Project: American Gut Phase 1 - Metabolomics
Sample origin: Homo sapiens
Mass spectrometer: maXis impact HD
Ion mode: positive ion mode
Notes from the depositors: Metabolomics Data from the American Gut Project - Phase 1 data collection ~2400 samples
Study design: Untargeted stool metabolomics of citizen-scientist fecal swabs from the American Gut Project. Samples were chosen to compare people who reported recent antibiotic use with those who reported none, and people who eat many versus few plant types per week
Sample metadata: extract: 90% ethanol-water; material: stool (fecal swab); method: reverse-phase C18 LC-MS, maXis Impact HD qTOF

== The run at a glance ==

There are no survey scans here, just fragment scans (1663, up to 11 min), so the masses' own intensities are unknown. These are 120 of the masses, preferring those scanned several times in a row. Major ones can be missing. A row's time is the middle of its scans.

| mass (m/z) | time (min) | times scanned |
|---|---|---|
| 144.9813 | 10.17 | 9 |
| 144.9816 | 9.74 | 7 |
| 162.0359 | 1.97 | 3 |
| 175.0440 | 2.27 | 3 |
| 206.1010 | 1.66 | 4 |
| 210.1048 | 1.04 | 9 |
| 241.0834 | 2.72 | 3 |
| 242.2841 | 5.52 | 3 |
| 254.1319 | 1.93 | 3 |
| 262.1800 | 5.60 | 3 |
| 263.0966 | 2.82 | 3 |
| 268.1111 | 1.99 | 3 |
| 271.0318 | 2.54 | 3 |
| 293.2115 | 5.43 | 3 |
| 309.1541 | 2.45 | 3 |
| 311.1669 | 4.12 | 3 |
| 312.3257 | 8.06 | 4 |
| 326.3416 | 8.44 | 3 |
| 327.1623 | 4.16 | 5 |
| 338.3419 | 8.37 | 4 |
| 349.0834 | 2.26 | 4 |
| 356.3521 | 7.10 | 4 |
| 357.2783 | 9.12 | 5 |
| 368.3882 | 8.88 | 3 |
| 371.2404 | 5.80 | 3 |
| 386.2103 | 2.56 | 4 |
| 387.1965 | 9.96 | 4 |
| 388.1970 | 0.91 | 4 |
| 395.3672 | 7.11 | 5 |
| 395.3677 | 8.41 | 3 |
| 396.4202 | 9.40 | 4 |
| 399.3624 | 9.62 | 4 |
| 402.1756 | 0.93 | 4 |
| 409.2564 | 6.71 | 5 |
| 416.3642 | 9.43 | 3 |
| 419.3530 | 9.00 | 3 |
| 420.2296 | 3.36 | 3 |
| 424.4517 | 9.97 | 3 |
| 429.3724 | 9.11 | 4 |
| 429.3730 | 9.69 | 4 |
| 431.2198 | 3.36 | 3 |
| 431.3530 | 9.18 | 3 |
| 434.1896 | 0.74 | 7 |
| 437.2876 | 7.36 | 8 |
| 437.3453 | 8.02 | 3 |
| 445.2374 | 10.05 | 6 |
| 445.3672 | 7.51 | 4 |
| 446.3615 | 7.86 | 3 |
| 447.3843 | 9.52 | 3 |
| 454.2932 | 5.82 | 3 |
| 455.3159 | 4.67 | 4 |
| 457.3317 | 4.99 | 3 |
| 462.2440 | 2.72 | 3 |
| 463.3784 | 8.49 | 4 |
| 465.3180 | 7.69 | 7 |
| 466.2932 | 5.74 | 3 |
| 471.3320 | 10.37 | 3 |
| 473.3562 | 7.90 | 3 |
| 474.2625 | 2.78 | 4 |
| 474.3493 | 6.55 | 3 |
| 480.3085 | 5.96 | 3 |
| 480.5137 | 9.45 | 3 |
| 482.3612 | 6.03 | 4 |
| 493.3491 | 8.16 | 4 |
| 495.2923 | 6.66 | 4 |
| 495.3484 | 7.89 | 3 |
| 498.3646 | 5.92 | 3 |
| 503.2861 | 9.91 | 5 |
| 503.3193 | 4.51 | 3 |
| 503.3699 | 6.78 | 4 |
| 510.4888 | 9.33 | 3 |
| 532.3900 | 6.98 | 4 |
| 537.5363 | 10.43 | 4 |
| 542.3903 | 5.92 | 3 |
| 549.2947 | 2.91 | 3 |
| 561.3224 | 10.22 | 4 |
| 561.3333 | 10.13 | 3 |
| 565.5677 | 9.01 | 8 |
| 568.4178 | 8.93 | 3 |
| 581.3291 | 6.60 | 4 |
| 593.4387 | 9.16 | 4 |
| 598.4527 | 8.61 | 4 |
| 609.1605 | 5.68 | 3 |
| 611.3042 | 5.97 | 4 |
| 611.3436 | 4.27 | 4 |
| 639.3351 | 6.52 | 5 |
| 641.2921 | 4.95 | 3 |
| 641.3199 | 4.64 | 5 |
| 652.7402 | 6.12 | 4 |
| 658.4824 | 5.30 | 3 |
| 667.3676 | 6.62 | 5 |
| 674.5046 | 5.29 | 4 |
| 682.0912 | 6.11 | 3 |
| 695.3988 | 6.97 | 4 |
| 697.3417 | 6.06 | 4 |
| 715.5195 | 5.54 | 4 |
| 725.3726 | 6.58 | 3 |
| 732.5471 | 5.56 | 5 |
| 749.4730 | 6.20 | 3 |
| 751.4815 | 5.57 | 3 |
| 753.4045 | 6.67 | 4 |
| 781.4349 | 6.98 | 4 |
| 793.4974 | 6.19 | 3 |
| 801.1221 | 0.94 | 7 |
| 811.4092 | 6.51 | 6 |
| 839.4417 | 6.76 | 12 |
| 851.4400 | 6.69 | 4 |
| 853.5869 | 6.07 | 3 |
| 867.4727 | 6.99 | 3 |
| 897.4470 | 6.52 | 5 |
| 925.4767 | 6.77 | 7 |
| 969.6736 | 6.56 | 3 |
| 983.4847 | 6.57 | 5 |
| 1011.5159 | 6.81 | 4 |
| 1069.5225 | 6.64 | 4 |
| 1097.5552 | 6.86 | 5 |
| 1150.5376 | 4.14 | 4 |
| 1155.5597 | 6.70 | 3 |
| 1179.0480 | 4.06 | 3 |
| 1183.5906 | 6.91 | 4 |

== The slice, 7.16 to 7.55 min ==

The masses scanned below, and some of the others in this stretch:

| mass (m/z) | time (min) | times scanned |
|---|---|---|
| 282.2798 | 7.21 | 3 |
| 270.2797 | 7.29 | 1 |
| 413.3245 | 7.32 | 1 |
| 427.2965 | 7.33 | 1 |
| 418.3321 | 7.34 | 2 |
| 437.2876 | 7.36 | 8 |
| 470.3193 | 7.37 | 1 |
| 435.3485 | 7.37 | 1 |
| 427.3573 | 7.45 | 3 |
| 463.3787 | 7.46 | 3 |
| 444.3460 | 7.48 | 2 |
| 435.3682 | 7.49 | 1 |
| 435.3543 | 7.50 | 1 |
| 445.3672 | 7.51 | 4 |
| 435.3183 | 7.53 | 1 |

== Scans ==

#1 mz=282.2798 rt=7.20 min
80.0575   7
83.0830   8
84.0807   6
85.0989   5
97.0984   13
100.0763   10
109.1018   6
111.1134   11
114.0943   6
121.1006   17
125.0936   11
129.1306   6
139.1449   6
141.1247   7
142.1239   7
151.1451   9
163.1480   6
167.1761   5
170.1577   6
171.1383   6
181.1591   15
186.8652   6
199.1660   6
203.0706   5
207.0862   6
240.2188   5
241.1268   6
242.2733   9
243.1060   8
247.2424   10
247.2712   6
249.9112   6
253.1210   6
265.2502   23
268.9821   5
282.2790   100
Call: Best ion formula, uncertain: C18H36NO+.

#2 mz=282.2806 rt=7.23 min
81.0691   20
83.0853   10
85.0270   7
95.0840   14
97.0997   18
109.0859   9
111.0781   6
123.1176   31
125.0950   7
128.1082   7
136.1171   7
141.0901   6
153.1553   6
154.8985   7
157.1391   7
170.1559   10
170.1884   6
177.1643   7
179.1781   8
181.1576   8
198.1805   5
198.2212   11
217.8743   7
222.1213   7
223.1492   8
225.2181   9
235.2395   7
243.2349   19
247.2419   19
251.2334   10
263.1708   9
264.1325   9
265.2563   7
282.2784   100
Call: The ion is C18H36NO+. This scan alone may not settle the call.

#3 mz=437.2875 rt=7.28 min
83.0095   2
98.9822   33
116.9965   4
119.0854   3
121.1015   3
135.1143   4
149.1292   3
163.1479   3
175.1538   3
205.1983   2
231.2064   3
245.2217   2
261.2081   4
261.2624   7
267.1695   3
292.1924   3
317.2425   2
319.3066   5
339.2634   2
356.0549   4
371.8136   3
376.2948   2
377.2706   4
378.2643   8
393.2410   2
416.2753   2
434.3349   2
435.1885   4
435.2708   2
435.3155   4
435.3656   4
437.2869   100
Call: Best ion formula, uncertain: C23H42NaO6+. This scan alone may not settle the call.

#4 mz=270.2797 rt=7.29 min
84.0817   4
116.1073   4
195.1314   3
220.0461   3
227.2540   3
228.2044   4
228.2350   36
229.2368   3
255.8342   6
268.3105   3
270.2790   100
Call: The ion is C17H36NO+. This scan alone may not settle the call.

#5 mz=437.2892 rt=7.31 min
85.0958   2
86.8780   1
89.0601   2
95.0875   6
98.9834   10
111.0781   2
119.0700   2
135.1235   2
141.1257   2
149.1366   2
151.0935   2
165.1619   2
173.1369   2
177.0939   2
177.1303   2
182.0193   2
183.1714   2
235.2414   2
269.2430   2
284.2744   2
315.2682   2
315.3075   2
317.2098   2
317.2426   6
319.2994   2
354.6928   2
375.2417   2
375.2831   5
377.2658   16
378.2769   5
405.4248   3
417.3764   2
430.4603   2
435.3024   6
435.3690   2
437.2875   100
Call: Best ion formula, uncertain: C23H42NaO6+. This scan alone may not settle the call.

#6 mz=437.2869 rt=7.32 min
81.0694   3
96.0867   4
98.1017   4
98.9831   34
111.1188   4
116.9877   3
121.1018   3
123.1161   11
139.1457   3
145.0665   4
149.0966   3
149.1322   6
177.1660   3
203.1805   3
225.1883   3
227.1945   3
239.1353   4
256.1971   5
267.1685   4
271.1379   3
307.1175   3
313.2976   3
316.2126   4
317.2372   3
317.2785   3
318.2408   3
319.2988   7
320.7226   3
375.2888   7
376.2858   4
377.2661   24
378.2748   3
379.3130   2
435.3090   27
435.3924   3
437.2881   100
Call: Best ion formula, uncertain: C23H42NaO6+. Estimated probability 0.58.
Peak assignments: 81.0694 = C6H9+; 121.1018 = C9H13+; 123.1161 = C9H15+; 149.0966 = C10H13O+; 149.1322 = C11H17+; 319.2988 = C22H39O+; 377.2661 = C21H38NaO4+; 437.2881 = C23H42NaO6+ (precursor)

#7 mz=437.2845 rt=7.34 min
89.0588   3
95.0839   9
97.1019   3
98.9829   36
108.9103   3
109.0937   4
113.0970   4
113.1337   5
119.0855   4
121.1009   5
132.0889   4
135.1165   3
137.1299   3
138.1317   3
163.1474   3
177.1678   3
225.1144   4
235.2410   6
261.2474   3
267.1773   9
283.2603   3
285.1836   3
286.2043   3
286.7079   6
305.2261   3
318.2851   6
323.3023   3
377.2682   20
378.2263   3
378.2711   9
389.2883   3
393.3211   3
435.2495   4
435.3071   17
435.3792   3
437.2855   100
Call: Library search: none. No formula scored well. Small ions: 163.1474 C12H19+, 135.1165 C10H15+, 121.1009 C9H13+, 119.0855 C9H11+, 97.1019 C7H13+, 89.0588 C4H9O2+.

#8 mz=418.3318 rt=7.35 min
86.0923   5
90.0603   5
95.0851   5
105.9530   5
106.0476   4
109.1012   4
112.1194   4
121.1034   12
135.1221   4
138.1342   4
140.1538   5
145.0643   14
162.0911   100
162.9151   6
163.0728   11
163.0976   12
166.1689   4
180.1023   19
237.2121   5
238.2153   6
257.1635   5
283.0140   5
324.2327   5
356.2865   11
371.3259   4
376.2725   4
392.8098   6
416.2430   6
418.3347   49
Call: C26H44NO3+; most likely C26H43NO3 as [M+H]+. No structure assigned. Estimated probability 0.84.
Peak assignments: 95.0851 = C7H11+; 109.1012 = C8H13+; 145.0643 = C10H9O+; 162.0911 = C10H12NO+; 180.1023 = C10H14NO2+; 238.2153 = C15H28NO+; 418.3347 = C26H44NO3+ (precursor)

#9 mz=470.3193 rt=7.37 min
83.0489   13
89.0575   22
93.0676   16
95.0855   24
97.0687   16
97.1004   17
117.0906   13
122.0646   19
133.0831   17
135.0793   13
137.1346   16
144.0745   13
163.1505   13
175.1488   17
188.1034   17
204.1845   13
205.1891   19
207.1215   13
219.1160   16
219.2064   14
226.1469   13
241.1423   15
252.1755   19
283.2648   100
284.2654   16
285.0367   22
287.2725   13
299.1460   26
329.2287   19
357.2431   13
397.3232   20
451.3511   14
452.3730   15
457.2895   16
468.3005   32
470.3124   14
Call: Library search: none. No formula scored well. Small ions: 97.1004 C7H13+, 95.0855 C7H11+.

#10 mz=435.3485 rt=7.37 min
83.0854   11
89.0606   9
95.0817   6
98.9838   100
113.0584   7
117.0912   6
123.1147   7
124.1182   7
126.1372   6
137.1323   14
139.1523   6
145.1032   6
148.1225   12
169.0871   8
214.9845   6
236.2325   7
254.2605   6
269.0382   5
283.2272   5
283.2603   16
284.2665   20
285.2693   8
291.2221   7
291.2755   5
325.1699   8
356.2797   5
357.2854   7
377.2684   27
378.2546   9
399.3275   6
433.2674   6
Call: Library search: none. No formula scored well. Small ions: 137.1323 C10H17+, 117.0912 C6H13O2+, 83.0854 C6H11+.

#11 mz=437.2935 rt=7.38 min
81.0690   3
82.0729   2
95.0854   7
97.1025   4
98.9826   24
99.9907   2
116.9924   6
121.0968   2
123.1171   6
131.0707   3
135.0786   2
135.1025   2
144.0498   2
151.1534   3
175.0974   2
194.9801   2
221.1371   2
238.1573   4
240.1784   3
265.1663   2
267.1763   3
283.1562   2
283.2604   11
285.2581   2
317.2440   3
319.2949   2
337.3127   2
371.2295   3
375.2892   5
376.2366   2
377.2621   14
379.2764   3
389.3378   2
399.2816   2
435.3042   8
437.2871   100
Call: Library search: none. No formula scored well. Small ions: 131.0707 C6H11O3+, 123.1171 C9H15+, 121.0968 C4H13N2O2+, 95.0854 C7H11+, 81.0690 C6H9+.

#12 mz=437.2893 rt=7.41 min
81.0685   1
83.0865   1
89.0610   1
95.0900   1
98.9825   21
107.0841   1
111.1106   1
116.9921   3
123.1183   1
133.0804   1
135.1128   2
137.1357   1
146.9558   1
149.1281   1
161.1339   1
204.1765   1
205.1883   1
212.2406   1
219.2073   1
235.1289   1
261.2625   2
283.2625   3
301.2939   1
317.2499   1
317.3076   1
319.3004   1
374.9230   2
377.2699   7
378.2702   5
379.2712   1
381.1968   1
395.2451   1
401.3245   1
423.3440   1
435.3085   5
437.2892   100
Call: Best ion formula, uncertain: C25H41O6+. This scan alone may not settle the call.

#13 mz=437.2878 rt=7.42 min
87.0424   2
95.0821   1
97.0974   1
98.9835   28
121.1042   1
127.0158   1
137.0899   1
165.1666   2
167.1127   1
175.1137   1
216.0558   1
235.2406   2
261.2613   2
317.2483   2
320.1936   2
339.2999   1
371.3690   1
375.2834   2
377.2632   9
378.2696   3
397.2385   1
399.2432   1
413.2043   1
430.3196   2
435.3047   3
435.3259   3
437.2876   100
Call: Best ion formula, uncertain: C25H41O6+. This scan alone may not settle the call.

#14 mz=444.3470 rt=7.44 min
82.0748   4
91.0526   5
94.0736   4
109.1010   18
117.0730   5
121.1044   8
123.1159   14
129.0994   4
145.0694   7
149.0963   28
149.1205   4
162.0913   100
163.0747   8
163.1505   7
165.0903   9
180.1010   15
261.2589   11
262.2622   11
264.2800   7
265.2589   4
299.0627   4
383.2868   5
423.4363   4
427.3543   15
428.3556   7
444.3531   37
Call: The ion is C28H46NO3+. Estimated probability 0.99.
Peak assignments: 109.1010 = C8H13+; 123.1159 = C9H15+; 149.0963 = C10H13O+; 162.0913 = C10H12NO+; 163.0747 = C10H11O2+; 165.0903 = C10H13O2+; 180.1010 = C10H14NO2+

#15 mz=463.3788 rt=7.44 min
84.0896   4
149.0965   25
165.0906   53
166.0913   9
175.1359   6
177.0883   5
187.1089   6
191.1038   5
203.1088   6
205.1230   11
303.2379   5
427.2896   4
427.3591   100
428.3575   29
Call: The ion is C29H51O4+. This scan alone may not settle the call.

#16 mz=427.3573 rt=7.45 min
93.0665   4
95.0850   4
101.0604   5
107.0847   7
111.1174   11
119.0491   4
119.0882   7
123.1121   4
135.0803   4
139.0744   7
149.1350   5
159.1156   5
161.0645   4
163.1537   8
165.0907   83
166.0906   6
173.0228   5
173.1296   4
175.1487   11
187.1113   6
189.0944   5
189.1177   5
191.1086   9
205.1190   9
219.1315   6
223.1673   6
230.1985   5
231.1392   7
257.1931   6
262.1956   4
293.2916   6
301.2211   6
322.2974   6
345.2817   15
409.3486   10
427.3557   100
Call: C29H47O2+; most likely C29H46O2 as [M+H]+. No structure assigned. Estimated probability 0.76. Likely class: Prenol lipids.
Ranked candidates for C29H46O2 [M+H]+: 0.20 Cc1c(C)c2c(c(C)c1O)CCC(C)(CCCC(C)CC=CC(C)C=CCC(C)C)O2; 0.19 CC(C)=CCCC(C)=CCCC(C)CCCC1(C)CCc2c(C)c(O)c(C)c(C)c2O1; 0.08 C=CC(C(C)CCC=C(C)CCCC(C)C)C1(C)CCc2c(C)c(O)c(C)c(C)c2O1; 0.53 none of these
Peak assignments: 95.0850 = C7H11+; 101.0604 = C5H9O2+; 107.0847 = C8H11+; 111.1174 = C8H15+; 119.0491 = C8H7O+; 135.0803 = C9H11O+; 139.0744 = C8H11O2+; 159.1156 = C12H15+; 165.0907 = C10H13O2+; 175.1487 = C13H19+; 187.1113 = C13H15O+; 427.3557 = C29H47O2+ (precursor)

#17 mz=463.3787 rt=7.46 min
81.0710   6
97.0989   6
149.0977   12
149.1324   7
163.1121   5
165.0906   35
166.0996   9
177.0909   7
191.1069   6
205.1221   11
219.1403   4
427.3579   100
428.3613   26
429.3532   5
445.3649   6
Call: Tentatively Cc1c(C)c2c(c(C)c1O)CCC(C)(CCCC(C)CCCC(C)(O)CCCC(C)(C)O)O2 or a related isomer (C29H50O4, [M+H]+). Estimated probability 0.51. Likely class: Prenol lipids.
Ranked candidates for C29H50O4 [M+H]+: 0.37 Cc1c(C)c2c(c(C)c1O)CCC(C)(CCCC(C)CCCC(C)(O)CCCC(C)(C)O)O2; 0.10 CC1=C(C)C(=O)C(CCC(C)(O)CCCC(C)CCCC(C)CCCC(C)(C)O)=C(C)C1=O; 0.09 Cc1c(C)c2c(c(C)c1O)CCC(C)(CCCC(C)CC(O)CC(C)CCCC(C)(C)O)O2; 0.04 Cc1c(C)c2c(c(C)c1O)CC(O)C(C)(CCCC(C)CCCC(C)CCCC(C)CO)O2 (in silico); 0.40 none of these
Peak assignments: 149.1324 = C11H17+; 163.1121 = C11H15O+; 165.0906 = C10H13O2+; 177.0909 = C11H13O2+; 191.1069 = C12H15O2+; 205.1221 = C13H17O2+; 427.3579 = C29H47O2+; 445.3649 = C29H49O3+

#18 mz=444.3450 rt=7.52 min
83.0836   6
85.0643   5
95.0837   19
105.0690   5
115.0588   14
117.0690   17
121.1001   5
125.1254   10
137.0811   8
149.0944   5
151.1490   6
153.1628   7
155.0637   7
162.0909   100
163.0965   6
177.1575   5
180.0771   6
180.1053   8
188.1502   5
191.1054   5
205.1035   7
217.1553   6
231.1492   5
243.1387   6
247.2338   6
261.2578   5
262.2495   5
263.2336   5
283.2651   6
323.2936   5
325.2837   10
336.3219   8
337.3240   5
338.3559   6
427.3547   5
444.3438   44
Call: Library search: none. No formula scored well. Small ions: 153.1628 C11H21+, 117.0690 C9H9+.

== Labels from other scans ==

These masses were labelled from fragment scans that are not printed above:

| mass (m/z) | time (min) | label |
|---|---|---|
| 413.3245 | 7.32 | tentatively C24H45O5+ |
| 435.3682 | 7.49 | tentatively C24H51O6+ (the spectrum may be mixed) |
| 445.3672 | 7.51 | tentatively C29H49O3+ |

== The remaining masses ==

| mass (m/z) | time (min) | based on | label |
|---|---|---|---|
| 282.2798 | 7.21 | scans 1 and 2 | tentatively C18H36NO+ |
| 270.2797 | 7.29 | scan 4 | probably C17H36NO+ |
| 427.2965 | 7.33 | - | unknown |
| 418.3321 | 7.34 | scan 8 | probably C26H43NO3 [M+H]+ |
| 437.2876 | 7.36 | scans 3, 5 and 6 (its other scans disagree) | tentatively C23H42NaO6+ |
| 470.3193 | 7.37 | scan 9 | unknown |
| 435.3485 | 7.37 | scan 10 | unknown |
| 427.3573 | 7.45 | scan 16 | probably C29H46O2 [M+H]+ |
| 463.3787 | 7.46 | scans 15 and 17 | tentatively Cc1c(C)c2c(c(C)c1O)CCC(C)(CCCC(C)CCCC(C)(O)CCCC(C)(C)O)O2 or an isomer, C29H50O4 [M+H]+ |
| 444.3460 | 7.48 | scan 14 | C28H46NO3+ |
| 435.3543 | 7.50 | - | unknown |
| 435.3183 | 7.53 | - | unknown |